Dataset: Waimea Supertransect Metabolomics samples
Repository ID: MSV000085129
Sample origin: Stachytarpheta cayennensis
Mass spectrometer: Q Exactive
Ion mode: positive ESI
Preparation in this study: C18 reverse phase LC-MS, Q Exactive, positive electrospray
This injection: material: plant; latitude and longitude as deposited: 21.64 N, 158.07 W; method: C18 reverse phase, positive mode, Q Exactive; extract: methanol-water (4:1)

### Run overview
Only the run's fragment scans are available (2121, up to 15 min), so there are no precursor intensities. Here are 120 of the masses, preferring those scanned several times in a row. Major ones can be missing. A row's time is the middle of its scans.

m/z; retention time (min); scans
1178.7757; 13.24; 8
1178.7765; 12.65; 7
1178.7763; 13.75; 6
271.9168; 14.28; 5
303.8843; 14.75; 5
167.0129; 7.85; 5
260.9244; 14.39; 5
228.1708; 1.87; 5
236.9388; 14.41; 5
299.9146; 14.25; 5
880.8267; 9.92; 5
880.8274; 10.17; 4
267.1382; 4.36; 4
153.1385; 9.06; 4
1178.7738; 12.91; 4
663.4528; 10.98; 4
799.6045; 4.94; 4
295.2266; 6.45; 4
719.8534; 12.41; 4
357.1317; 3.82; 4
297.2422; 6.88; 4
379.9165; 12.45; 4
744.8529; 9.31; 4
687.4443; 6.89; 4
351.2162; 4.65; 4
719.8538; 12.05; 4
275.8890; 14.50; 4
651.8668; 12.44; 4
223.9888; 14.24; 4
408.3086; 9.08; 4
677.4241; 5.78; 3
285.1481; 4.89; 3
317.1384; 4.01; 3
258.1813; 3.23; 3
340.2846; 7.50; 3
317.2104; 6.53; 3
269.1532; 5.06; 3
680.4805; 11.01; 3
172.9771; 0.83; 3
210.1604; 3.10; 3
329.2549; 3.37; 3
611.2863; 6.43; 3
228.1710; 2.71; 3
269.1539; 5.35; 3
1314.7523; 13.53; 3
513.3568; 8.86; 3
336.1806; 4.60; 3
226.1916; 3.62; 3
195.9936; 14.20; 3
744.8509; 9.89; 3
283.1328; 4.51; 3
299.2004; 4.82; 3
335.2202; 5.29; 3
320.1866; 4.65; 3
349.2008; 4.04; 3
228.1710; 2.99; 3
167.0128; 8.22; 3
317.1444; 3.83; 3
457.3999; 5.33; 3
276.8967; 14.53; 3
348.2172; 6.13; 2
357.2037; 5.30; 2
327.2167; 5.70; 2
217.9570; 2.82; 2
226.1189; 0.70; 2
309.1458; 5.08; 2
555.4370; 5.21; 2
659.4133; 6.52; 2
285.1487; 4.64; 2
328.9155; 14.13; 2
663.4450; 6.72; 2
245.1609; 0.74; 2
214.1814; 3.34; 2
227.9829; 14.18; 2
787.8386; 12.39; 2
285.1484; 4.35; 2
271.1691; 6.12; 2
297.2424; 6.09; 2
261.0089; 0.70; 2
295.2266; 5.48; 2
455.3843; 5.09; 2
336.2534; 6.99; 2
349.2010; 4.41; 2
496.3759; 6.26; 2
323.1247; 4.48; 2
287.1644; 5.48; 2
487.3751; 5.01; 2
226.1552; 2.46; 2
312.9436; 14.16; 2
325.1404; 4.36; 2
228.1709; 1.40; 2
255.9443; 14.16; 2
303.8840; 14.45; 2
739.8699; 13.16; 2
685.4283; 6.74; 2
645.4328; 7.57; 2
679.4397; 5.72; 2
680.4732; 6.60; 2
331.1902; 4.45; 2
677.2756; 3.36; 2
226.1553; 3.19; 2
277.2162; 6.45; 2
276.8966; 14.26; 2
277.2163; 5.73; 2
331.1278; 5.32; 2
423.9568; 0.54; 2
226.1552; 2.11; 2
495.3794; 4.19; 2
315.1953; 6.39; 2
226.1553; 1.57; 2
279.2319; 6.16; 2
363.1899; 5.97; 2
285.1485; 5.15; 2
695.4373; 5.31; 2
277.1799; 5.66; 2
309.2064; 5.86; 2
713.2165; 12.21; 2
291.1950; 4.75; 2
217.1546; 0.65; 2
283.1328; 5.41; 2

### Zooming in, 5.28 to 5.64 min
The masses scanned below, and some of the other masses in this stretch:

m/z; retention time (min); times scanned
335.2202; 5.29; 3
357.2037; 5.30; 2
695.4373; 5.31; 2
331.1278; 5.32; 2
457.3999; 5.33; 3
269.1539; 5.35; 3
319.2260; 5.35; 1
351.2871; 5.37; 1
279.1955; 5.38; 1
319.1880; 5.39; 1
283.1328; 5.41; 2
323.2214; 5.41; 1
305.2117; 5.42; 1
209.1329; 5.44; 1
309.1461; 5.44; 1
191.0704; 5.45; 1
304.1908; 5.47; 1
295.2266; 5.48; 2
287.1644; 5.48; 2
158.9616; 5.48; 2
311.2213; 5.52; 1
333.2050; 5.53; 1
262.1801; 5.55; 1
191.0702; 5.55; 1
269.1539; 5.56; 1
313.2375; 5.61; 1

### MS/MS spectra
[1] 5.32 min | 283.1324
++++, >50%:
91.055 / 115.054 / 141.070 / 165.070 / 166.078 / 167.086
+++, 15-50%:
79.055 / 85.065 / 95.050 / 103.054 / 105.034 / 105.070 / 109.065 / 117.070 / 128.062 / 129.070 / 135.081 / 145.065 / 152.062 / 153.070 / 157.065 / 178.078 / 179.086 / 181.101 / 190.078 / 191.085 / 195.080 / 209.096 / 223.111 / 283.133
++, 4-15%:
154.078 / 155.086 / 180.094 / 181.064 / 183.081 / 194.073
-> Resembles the [M+H]+ spectrum of trenbolone acetate (CC(=O)OC1CCC2C3CCC4=CC(=O)CCC4=C3C=CC12C, m/z 313.1798); the precursor differs by -C2H6. Likely C18H18O3, observed as [M+H]+. The link is tentative.
Assigned peaks: m/z 79.055 C6H7+; m/z 91.055 C7H7+ loss of C11H12O3; m/z 95.050 C6H7O+ loss of C12H12O2; m/z 103.054 C8H7+ loss of C10H12O3; m/z 105.070 C8H9+ loss of C10H10O3; m/z 115.054 C9H7+ loss of C9H12O3; m/z 117.070 C9H9+ loss of C9H10O3; m/z 128.062 C10H8+•; m/z 129.070 C10H9+ loss of C8H10O3; m/z 141.070 C11H9+ loss of C7H10O3; m/z 145.065 C10H9O+ loss of C8H10O2; m/z 152.062 C12H8+•; m/z 153.070 C12H9+ loss of C6H10O3; m/z 154.078 C12H10+•; m/z 155.086 C12H11+ loss of C6H8O3; m/z 157.065 C11H9O+ loss of C7H10O2; m/z 165.070 C13H9+ loss of C5H10O3; m/z 166.078 C13H10+•; m/z 167.086 C13H11+ loss of C5H8O3; m/z 178.078 C14H10+•; m/z 179.086 C14H11+ loss of C4H8O3; m/z 181.064 C13H9O+ loss of C5H10O2; m/z 181.101 C14H13+ loss of C4H6O3; m/z 183.081 C13H11O+ loss of C5H8O2; m/z 191.085 C15H11+ loss of C3H8O3; m/z 195.080 C14H11O+ loss of C4H8O2; m/z 223.111 C16H15O+ loss of C2H4O2; m/z 283.133 C18H19O3+ (precursor)

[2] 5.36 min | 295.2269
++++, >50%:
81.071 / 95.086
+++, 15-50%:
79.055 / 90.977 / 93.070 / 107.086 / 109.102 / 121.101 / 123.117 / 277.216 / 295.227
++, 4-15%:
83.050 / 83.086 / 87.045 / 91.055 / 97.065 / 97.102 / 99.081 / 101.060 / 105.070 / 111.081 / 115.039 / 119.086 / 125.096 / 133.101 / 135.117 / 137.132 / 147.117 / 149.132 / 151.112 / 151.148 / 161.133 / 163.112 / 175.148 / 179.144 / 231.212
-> Composition C18H31O3+; not identified further. (p = 0.99).
Assigned peaks: m/z 79.055 C6H7+; m/z 81.071 C6H9+; m/z 83.050 C5H7O+; m/z 83.086 C6H11+; m/z 87.045 C4H7O2+; m/z 91.055 C7H7+; m/z 93.070 C7H9+; m/z 95.086 C7H11+; m/z 97.065 C6H9O+ loss of C12H22O2; m/z 97.102 C7H13+ loss of C11H18O3; m/z 99.081 C6H11O+ loss of C12H20O2; m/z 101.060 C5H9O2+ loss of C13H22O; m/z 105.070 C8H9+ loss of C10H22O3; m/z 107.086 C8H11+ loss of C10H20O3; m/z 109.102 C8H13+ loss of C10H18O3; m/z 111.081 C7H11O+ loss of C11H20O2; m/z 115.039 C5H7O3+ loss of C13H24; m/z 119.086 C9H11+ loss of C9H20O3; m/z 121.101 C9H13+ loss of C9H18O3; m/z 123.117 C9H15+ loss of C9H16O3; m/z 125.096 C8H13O+ loss of C10H18O2; m/z 133.101 C10H13+ loss of C8H18O3; m/z 135.117 C10H15+ loss of C8H16O3; m/z 137.132 C10H17+ loss of C8H14O3; m/z 147.117 C11H15+ loss of C7H16O3; m/z 149.132 C11H17+ loss of C7H14O3; m/z 151.112 C10H15O+ loss of C8H16O2; m/z 151.148 C11H19+ loss of C7H12O3; m/z 161.133 C12H17+ loss of C6H14O3; m/z 163.112 C11H15O+ loss of C7H16O2; m/z 175.148 C13H19+ loss of C5H12O3; m/z 179.144 C12H19O+ loss of C6H12O2; m/z 231.212 C17H27+ loss of CH2O2 + H2O; m/z 277.216 C18H29O2+ loss of H2O; m/z 295.227 C18H31O3+ (precursor)

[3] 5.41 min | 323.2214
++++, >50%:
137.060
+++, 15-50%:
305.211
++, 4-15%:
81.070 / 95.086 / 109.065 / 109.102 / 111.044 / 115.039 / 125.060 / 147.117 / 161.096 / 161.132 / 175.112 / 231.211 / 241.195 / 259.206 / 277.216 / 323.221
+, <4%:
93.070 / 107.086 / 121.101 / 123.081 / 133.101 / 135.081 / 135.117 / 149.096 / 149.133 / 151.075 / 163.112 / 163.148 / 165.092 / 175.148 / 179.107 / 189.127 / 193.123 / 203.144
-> Ion C19H31O4+, likely [M+H]+ of C19H30O4; structure open. (p = 0.76).
Assigned peaks: m/z 81.070 C6H9+; m/z 95.086 C7H11+; m/z 109.065 C7H9O+; m/z 109.102 C8H13+; m/z 111.044 C6H7O2+; m/z 115.039 C5H7O3+; m/z 125.060 C7H9O2+ loss of C12H22O2; m/z 137.060 C8H9O2+ loss of C11H22O2; m/z 147.117 C11H15+ loss of C8H16O4; m/z 161.096 C11H13O+ loss of C8H18O3; m/z 161.132 C12H17+ loss of C7H14O4; m/z 175.112 C12H15O+ loss of C7H16O3; m/z 231.211 C17H27+ loss of C2H4O4; m/z 241.195 C18H25+; m/z 259.206 C18H27O+ loss of CH2O2 + H2O; m/z 277.216 C18H29O2+ loss of CH2O2; m/z 305.211 C19H29O3+ loss of H2O; m/z 323.221 C19H31O4+ (precursor)

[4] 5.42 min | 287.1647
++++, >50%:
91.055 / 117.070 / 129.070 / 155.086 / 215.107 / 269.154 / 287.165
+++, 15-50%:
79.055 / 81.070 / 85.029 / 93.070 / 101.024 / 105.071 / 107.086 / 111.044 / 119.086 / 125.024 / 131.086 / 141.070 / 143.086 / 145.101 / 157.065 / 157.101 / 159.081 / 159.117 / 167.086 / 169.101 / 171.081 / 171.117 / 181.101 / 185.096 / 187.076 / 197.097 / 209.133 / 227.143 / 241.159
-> Composition C18H23O3+; not identified further. (p = 1.00).
Assigned peaks: m/z 79.055 C6H7+; m/z 81.070 C6H9+; m/z 85.029 C4H5O2+; m/z 91.055 C7H7+ loss of C11H16O3; m/z 93.070 C7H9+ loss of C11H14O3; m/z 101.024 C4H5O3+ loss of C14H18; m/z 105.071 C8H9+ loss of C10H14O3; m/z 107.086 C8H11+ loss of C10H12O3; m/z 111.044 C6H7O2+ loss of C12H16O; m/z 117.070 C9H9+ loss of C9H14O3; m/z 119.086 C9H11+ loss of C9H12O3; m/z 125.024 C6H5O3+ loss of C12H18; m/z 129.070 C10H9+ loss of C8H14O3; m/z 131.086 C10H11+ loss of C8H12O3; m/z 141.070 C11H9+ loss of C7H14O3; m/z 143.086 C11H11+ loss of C7H12O3; m/z 145.101 C11H13+ loss of C7H10O3; m/z 155.086 C12H11+ loss of C6H12O3; m/z 157.065 C11H9O+ loss of C7H14O2; m/z 157.101 C12H13+ loss of C6H10O3; m/z 159.081 C11H11O+ loss of C7H12O2; m/z 159.117 C12H15+ loss of C6H8O3; m/z 167.086 C13H11+ loss of C5H12O3; m/z 169.101 C13H13+ loss of C5H10O3; m/z 171.081 C12H11O+ loss of C6H12O2; m/z 171.117 C13H15+ loss of C5H8O3; m/z 181.101 C14H13+ loss of C4H10O3; m/z 185.096 C13H13O+ loss of C5H10O2; m/z 187.076 C12H11O2+ loss of C6H12O; m/z 197.097 C14H13O+ loss of C4H10O2; m/z 209.133 C16H17+ loss of C2H6O3; m/z 215.107 C14H15O2+ loss of C4H8O; m/z 227.143 C16H19O+ loss of C2H4O2; m/z 241.159 C17H21O+ loss of CH2O2; m/z 269.154 C18H21O2+ loss of H2O; m/z 287.165 C18H23O3+ (precursor)

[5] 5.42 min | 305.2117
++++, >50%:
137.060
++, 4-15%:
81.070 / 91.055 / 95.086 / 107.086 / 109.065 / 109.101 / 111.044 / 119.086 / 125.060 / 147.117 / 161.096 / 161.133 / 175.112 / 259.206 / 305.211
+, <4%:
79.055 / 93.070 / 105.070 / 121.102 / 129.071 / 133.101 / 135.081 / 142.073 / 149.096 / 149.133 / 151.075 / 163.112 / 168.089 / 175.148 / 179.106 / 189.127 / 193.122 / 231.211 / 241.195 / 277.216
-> Comes out with scan 3, and the two masses fit one molecule, C19H30O4, as [M+H]+ there and [M+H-H2O]+ here. So this ion is probably C19H29O3+.
Assigned peaks: m/z 81.070 C6H9+; m/z 91.055 C7H7+; m/z 95.086 C7H11+; m/z 107.086 C8H11+ loss of C11H18O3; m/z 109.065 C7H9O+ loss of C12H20O2; m/z 109.101 C8H13+ loss of C11H16O3; m/z 111.044 C6H7O2+ loss of C13H22O; m/z 119.086 C9H11+ loss of C10H18O3; m/z 125.060 C7H9O2+ loss of C12H20O; m/z 137.060 C8H9O2+ loss of C11H20O; m/z 147.117 C11H15+ loss of C8H14O3; m/z 161.096 C11H13O+ loss of C8H16O2; m/z 161.133 C12H17+ loss of C7H12O3; m/z 175.112 C12H15O+ loss of C7H14O2; m/z 259.206 C18H27O+ loss of CH2O2; m/z 305.211 C19H29O3+ (precursor)

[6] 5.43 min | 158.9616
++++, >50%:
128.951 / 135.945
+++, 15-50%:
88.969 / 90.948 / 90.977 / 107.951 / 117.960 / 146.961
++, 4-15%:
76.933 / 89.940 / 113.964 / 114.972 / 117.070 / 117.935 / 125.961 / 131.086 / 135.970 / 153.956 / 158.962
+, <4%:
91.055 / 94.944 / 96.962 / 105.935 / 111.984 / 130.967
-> Reads as salt cluster ion. (p = 0.80)

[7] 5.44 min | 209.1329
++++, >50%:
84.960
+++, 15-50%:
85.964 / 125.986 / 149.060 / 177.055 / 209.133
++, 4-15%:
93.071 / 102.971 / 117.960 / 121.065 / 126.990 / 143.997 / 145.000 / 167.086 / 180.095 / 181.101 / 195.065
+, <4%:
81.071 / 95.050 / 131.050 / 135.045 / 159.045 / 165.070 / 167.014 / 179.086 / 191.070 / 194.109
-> Reads as calcium adduct ion (CaC10H21N2+). (p = 0.58)

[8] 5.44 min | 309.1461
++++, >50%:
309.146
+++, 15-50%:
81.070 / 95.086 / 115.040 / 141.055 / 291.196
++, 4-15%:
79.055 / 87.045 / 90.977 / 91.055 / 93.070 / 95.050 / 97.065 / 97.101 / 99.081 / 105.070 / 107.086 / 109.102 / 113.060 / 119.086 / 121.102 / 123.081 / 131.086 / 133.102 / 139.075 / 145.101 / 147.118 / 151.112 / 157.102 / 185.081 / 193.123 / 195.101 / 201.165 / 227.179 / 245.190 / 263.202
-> Composition C18H22NaO3+; not identified further. This ion alone may not settle the call. (p = 0.93).
Assigned peaks: m/z 79.055 C6H7+; m/z 81.070 C6H9+; m/z 87.045 C4H7O2+; m/z 91.055 C7H7+; m/z 93.070 C7H9+; m/z 95.050 C6H7O+; m/z 95.086 C7H11+; m/z 97.065 C6H9O+; m/z 97.101 C7H13+; m/z 99.081 C6H11O+; m/z 105.070 C8H9+; m/z 107.086 C8H11+; m/z 109.102 C8H13+; m/z 113.060 C6H9O2+ loss of C12H13NaO; m/z 115.040 C5H7O3+ loss of C13H15Na; m/z 119.086 C9H11+ loss of C9H11NaO3; m/z 121.102 C9H13+ loss of C9H9NaO3; m/z 123.081 C8H11O+ loss of C10H11NaO2; m/z 131.086 C10H11+ loss of C8H11NaO3; m/z 133.102 C10H13+ loss of C8H9NaO3; m/z 139.075 C8H11O2+ loss of C10H11NaO; m/z 141.055 C7H9O3+ loss of C11H13Na; m/z 145.101 C11H13+ loss of C7H9NaO3; m/z 147.118 C11H15+ loss of C7H7NaO3; m/z 151.112 C10H15O+ loss of C8H7NaO2; m/z 157.102 C12H13+ loss of C6H9NaO3; m/z 193.123 C12H17O2+ loss of C6H5NaO; m/z 195.101 C11H15O3+ loss of C7H7Na; m/z 201.165 C15H21+ loss of C3HNaO3; m/z 309.146 C18H22NaO3+ (precursor)

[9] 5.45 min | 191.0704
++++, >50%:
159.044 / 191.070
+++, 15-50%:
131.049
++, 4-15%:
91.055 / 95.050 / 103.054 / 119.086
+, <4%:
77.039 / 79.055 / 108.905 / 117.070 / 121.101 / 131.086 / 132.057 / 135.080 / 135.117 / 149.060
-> Composition C11H11O3+; not identified further. (p = 1.00).
Assigned peaks: m/z 91.055 C7H7+ loss of C4H4O3; m/z 95.050 C6H7O+ loss of C5H4O2; m/z 103.054 C8H7+ loss of C3H4O3; m/z 119.086 C9H11+ loss of C2O3; m/z 131.049 C9H7O+ loss of C2H4O2; m/z 159.044 C10H7O2+ loss of CH4O; m/z 191.070 C11H11O3+ (precursor)

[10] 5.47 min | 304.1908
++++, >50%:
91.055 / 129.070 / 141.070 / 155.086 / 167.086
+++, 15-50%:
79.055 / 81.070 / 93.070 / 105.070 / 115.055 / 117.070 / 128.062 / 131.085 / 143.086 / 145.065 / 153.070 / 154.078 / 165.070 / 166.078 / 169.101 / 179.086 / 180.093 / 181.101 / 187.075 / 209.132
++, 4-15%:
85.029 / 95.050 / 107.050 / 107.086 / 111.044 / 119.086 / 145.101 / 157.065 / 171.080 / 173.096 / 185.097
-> Ion C18H26NO3+, likely [M+NH4]+ of C18H22O3; structure open. (p = 0.98).
Assigned peaks: m/z 79.055 C6H7+; m/z 81.070 C6H9+; m/z 85.029 C4H5O2+; m/z 91.055 C7H7+; m/z 93.070 C7H9+; m/z 95.050 C6H7O+; m/z 105.070 C8H9+ loss of C10H17NO3; m/z 107.050 C7H7O+ loss of C11H19NO2; m/z 107.086 C8H11+ loss of C10H15NO3; m/z 111.044 C6H7O2+ loss of C12H19NO; m/z 115.055 C9H7+ loss of C9H19NO3; m/z 117.070 C9H9+ loss of C9H17NO3; m/z 119.086 C9H11+ loss of C9H15NO3; m/z 128.062 C10H8+•; m/z 129.070 C10H9+ loss of C8H17NO3; m/z 131.085 C10H11+ loss of C8H15NO3; m/z 141.070 C11H9+ loss of C7H17NO3; m/z 143.086 C11H11+ loss of C7H15NO3; m/z 145.065 C10H9O+ loss of C8H17NO2; m/z 145.101 C11H13+ loss of C7H13NO3; m/z 153.070 C12H9+; m/z 154.078 C12H10+•; m/z 155.086 C12H11+ loss of C6H15NO3; m/z 157.065 C11H9O+ loss of C7H17NO2; m/z 165.070 C13H9+; m/z 166.078 C13H10+•; m/z 167.086 C13H11+; m/z 169.101 C13H13+ loss of C5H13NO3; m/z 171.080 C12H11O+ loss of C6H15NO2; m/z 173.096 C12H13O+ loss of C6H13NO2; m/z 185.097 C13H13O+ loss of C5H13NO2; m/z 187.075 C12H11O2+ loss of C6H15NO; m/z 209.132 C16H17+

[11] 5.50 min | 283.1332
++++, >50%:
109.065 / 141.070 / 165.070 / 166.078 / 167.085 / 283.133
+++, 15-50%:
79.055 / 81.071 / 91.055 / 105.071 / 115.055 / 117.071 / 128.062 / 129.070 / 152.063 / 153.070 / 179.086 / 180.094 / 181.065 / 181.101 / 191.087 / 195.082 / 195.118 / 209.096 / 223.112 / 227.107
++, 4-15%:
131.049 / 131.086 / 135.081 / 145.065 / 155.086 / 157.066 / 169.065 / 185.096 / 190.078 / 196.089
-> Composition C18H19O3+; not identified further. (p = 0.99).
Assigned peaks: m/z 79.055 C6H7+; m/z 81.071 C6H9+; m/z 91.055 C7H7+ loss of C11H12O3; m/z 105.071 C8H9+ loss of C10H10O3; m/z 109.065 C7H9O+ loss of C11H10O2; m/z 115.055 C9H7+ loss of C9H12O3; m/z 117.071 C9H9+ loss of C9H10O3; m/z 128.062 C10H8+•; m/z 129.070 C10H9+ loss of C8H10O3; m/z 131.049 C9H7O+ loss of C9H12O2; m/z 131.086 C10H11+ loss of C8H8O3; m/z 135.081 C9H11O+ loss of C9H8O2; m/z 141.070 C11H9+ loss of C7H10O3; m/z 145.065 C10H9O+ loss of C8H10O2; m/z 152.063 C12H8+•; m/z 153.070 C12H9+ loss of C6H10O3; m/z 155.086 C12H11+ loss of C6H8O3; m/z 157.066 C11H9O+ loss of C7H10O2; m/z 165.070 C13H9+ loss of C5H10O3; m/z 166.078 C13H10+•; m/z 167.085 C13H11+ loss of C5H8O3; m/z 169.065 C12H9O+ loss of C6H10O2; m/z 179.086 C14H11+ loss of C4H8O3; m/z 180.094 C14H12+•; m/z 181.065 C13H9O+ loss of C5H10O2; m/z 181.101 C14H13+ loss of C4H6O3; m/z 185.096 C13H13O+ loss of C5H6O2; m/z 190.078 C15H10+•; m/z 191.087 C15H11+ loss of C3H8O3; m/z 195.082 C14H11O+ loss of C4H8O2; m/z 195.118 C15H15+ loss of C3H4O3; m/z 196.089 C14H12O+•; m/z 209.096 C15H13O+ loss of C3H6O2; m/z 223.112 C16H15O+ loss of C2H4O2; m/z 227.107 C15H15O2+ loss of C3H4O; m/z 283.133 C18H19O3+ (precursor)

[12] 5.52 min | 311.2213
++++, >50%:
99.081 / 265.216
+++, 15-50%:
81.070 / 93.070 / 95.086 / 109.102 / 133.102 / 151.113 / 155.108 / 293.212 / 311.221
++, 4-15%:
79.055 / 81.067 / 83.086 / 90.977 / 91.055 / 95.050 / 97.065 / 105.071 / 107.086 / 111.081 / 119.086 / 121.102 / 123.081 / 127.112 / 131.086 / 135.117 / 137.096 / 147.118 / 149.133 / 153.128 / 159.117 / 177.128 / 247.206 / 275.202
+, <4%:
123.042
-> Composition C18H31O4+; not identified further. (p = 1.00).
Assigned peaks: m/z 79.055 C6H7+; m/z 81.070 C6H9+; m/z 83.086 C6H11+; m/z 91.055 C7H7+; m/z 93.070 C7H9+; m/z 95.050 C6H7O+; m/z 95.086 C7H11+; m/z 97.065 C6H9O+; m/z 99.081 C6H11O+; m/z 105.071 C8H9+; m/z 107.086 C8H11+; m/z 109.102 C8H13+; m/z 111.081 C7H11O+; m/z 119.086 C9H11+ loss of C9H20O4; m/z 121.102 C9H13+ loss of C9H18O4; m/z 123.081 C8H11O+ loss of C10H20O3; m/z 127.112 C8H15O+ loss of C10H16O3; m/z 131.086 C10H11+; m/z 133.102 C10H13+ loss of C8H18O4; m/z 135.117 C10H15+ loss of C8H16O4; m/z 137.096 C9H13O+ loss of C9H18O3; m/z 147.118 C11H15+ loss of C7H16O4; m/z 149.133 C11H17+ loss of C7H14O4; m/z 151.113 C10H15O+ loss of C8H16O3; m/z 153.128 C10H17O+ loss of C8H14O3; m/z 155.108 C9H15O2+ loss of C9H16O2; m/z 159.117 C12H15+; m/z 177.128 C12H17O+ loss of C6H14O3; m/z 247.206 C17H27O+ loss of CH2O2 + H2O; m/z 265.216 C17H29O2+ loss of CH2O2; m/z 275.202 C18H27O2+ loss of 2 H2O; m/z 293.212 C18H29O3+ loss of H2O; m/z 311.221 C18H31O4+ (precursor)

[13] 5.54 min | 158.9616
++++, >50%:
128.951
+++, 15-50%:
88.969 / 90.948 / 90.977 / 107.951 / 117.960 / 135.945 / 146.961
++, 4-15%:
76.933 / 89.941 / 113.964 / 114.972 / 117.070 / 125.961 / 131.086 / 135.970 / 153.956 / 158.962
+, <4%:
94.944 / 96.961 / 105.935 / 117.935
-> Reads as salt cluster ion. (p = 0.80)

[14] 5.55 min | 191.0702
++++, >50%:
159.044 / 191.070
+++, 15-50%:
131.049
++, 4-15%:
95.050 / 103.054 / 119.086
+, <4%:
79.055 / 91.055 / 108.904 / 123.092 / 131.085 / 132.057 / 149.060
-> Composition C11H11O3+; not identified further. (p = 1.00).
Assigned peaks: m/z 95.050 C6H7O+ loss of C5H4O2; m/z 103.054 C8H7+ loss of C3H4O3; m/z 119.086 C9H11+ loss of C2O3; m/z 131.049 C9H7O+ loss of C2H4O2; m/z 159.044 C10H7O2+ loss of CH4O; m/z 191.070 C11H11O3+ (precursor)

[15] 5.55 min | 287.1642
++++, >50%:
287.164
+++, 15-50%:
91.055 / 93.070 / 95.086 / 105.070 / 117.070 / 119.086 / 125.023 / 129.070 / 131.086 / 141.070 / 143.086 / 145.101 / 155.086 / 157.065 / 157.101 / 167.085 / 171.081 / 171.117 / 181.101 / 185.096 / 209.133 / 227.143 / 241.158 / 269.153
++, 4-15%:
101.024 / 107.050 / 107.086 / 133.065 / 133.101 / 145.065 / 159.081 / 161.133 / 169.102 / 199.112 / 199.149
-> Appears at about the same time as scan 10, and together they fit one molecule, C18H22O3, as [M+NH4]+ there and [M+H]+ here. The ion is then C18H23O3+.
Assigned peaks: m/z 91.055 C7H7+ loss of C11H16O3; m/z 93.070 C7H9+ loss of C11H14O3; m/z 95.086 C7H11+ loss of C11H12O3; m/z 101.024 C4H5O3+ loss of C14H18; m/z 105.070 C8H9+ loss of C10H14O3; m/z 107.050 C7H7O+ loss of C11H16O2; m/z 107.086 C8H11+ loss of C10H12O3; m/z 117.070 C9H9+ loss of C9H14O3; m/z 119.086 C9H11+ loss of C9H12O3; m/z 125.023 C6H5O3+ loss of C12H18; m/z 129.070 C10H9+ loss of C8H14O3; m/z 131.086 C10H11+ loss of C8H12O3; m/z 133.065 C9H9O+ loss of C9H14O2; m/z 133.101 C10H13+ loss of C8H10O3; m/z 141.070 C11H9+ loss of C7H14O3; m/z 143.086 C11H11+ loss of C7H12O3; m/z 145.065 C10H9O+ loss of C8H14O2; m/z 145.101 C11H13+ loss of C7H10O3; m/z 155.086 C12H11+ loss of C6H12O3; m/z 157.065 C11H9O+ loss of C7H14O2; m/z 157.101 C12H13+ loss of C6H10O3; m/z 159.081 C11H11O+ loss of C7H12O2; m/z 161.133 C12H17+ loss of C6H6O3; m/z 167.085 C13H11+ loss of C5H12O3; m/z 169.102 C13H13+ loss of C5H10O3; m/z 171.081 C12H11O+ loss of C6H12O2; m/z 171.117 C13H15+ loss of C5H8O3; m/z 181.101 C14H13+ loss of C4H10O3; m/z 185.096 C13H13O+ loss of C5H10O2; m/z 199.112 C14H15O+ loss of C4H8O2; m/z 199.149 C15H19+ loss of C3H4O3; m/z 209.133 C16H17+ loss of C2H6O3; m/z 227.143 C16H19O+ loss of C2H4O2; m/z 269.153 C18H21O2+ loss of H2O; m/z 287.164 C18H23O3+ (precursor)

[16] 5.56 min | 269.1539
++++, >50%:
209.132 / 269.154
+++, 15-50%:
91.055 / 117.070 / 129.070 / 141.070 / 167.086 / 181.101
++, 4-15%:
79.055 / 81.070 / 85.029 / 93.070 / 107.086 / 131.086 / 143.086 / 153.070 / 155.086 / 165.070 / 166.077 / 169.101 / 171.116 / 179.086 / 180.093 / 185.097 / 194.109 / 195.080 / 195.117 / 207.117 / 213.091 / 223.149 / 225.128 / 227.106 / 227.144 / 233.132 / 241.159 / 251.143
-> Composition C18H21O2+; not identified further. (p = 1.00).
Assigned peaks: m/z 79.055 C6H7+ loss of C12H14O2; m/z 81.070 C6H9+ loss of C12H12O2; m/z 85.029 C4H5O2+ loss of C14H16; m/z 91.055 C7H7+ loss of C11H14O2; m/z 93.070 C7H9+ loss of C11H12O2; m/z 107.086 C8H11+ loss of C10H10O2; m/z 117.070 C9H9+ loss of C9H12O2; m/z 129.070 C10H9+ loss of C8H12O2; m/z 131.086 C10H11+ loss of C8H10O2; m/z 141.070 C11H9+ loss of C7H12O2; m/z 143.086 C11H11+ loss of C7H10O2; m/z 153.070 C12H9+ loss of C6H12O2; m/z 155.086 C12H11+ loss of C6H10O2; m/z 165.070 C13H9+ loss of C5H12O2; m/z 167.086 C13H11+ loss of C5H10O2; m/z 169.101 C13H13+ loss of C5H8O2; m/z 171.116 C13H15+ loss of C5H6O2; m/z 179.086 C14H11+ loss of C4H10O2; m/z 181.101 C14H13+ loss of C4H8O2; m/z 185.097 C13H13O+ loss of C5H8O; m/z 194.109 C15H14+•; m/z 195.080 C14H11O+ loss of C4H10O; m/z 195.117 C15H15+ loss of C3H6O2; m/z 207.117 C16H15+ loss of C2H6O2; m/z 209.132 C16H17+ loss of C2H4O2; m/z 213.091 C14H13O2+ loss of C4H8; m/z 223.149 C17H19+ loss of CH2O2; m/z 225.128 C16H17O+ loss of C2H4O; m/z 227.144 C16H19O+ loss of C2H2O; m/z 233.132 C18H17+ loss of 2 H2O; m/z 241.159 C17H21O+ loss of CO; m/z 251.143 C18H19O+ loss of H2O; m/z 269.154 C18H21O2+ (precursor)

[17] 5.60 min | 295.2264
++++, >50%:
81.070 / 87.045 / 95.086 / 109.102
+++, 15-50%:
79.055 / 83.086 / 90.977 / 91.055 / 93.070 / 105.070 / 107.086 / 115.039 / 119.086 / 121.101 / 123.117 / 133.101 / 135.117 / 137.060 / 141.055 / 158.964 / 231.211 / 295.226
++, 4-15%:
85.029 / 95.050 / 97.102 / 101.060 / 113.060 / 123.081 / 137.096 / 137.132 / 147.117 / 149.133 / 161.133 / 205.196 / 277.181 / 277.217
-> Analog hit: FA 18:2 | [M+H-H2O]+ | delta +31.9898 | +O2. That gives C18H31O3+. Treat the relationship as a lead only.
Assigned peaks: m/z 79.055 C6H7+; m/z 81.070 C6H9+; m/z 83.086 C6H11+; m/z 87.045 C4H7O2+; m/z 91.055 C7H7+; m/z 93.070 C7H9+; m/z 95.050 C6H7O+; m/z 95.086 C7H11+; m/z 97.102 C7H13+ loss of C11H18O3; m/z 101.060 C5H9O2+ loss of C13H22O; m/z 105.070 C8H9+ loss of C10H22O3; m/z 107.086 C8H11+ loss of C10H20O3; m/z 109.102 C8H13+ loss of C10H18O3; m/z 113.060 C6H9O2+ loss of C12H22O; m/z 115.039 C5H7O3+ loss of C13H24; m/z 119.086 C9H11+ loss of C9H20O3; m/z 121.101 C9H13+ loss of C9H18O3; m/z 123.081 C8H11O+ loss of C10H20O2; m/z 123.117 C9H15+ loss of C9H16O3; m/z 133.101 C10H13+ loss of C8H18O3; m/z 135.117 C10H15+ loss of C8H16O3; m/z 137.060 C8H9O2+ loss of C10H22O; m/z 137.096 C9H13O+ loss of C9H18O2; m/z 137.132 C10H17+ loss of C8H14O3; m/z 141.055 C7H9O3+ loss of C11H22; m/z 147.117 C11H15+ loss of C7H16O3; m/z 149.133 C11H17+ loss of C7H14O3; m/z 161.133 C12H17+ loss of C6H14O3; m/z 295.226 C18H31O3+ (precursor)

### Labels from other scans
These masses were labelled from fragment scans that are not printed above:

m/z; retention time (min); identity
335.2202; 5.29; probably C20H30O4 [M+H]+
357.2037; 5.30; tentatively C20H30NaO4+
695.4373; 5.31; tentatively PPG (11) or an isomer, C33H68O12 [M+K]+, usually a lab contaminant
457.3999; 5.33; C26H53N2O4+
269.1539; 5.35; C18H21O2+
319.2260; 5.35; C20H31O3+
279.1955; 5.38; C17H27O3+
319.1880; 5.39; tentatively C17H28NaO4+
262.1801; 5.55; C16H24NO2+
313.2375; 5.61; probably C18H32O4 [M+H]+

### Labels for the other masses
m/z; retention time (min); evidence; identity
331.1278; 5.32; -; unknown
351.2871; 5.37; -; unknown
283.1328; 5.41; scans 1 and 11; probably C18H18O3 [M+H]+
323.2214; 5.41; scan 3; probably C19H30O4 [M+H]+
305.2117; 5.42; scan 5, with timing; probably [M+H-H2O]+ of the molecule that gives 323.2214 (C19H30O4)
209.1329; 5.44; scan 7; probably a calcium adduct ion
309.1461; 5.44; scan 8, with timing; probably [M+Na]+ of the molecule that gives 304.1908 (C18H22O3)
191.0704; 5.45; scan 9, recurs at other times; C11H11O3+ (perhaps background, or a peak's tail)
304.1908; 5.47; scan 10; probably C18H22O3 [M+NH4]+
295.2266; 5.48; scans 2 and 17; C18H31O3+
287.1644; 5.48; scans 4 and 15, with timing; probably [M+H]+ of the molecule that gives 304.1908 (C18H22O3)
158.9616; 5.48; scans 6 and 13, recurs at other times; probably a salt cluster ion (perhaps background, or a peak's tail)
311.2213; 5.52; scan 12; C18H31O4+
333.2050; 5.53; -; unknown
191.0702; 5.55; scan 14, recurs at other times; C11H11O3+ (perhaps background, or a peak's tail)
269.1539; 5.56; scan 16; C18H21O2+

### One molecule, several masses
- At 5.41 min, 2 masses probably come from one molecule, C19H30O4: 323.2214 [M+H]+ and 305.2117 [M+H-H2O]+.
- At 5.47 min, 3 masses probably come from one molecule, C18H22O3: 304.1908 [M+NH4]+, 287.1644 [M+H]+ and 309.1461 [M+Na]+.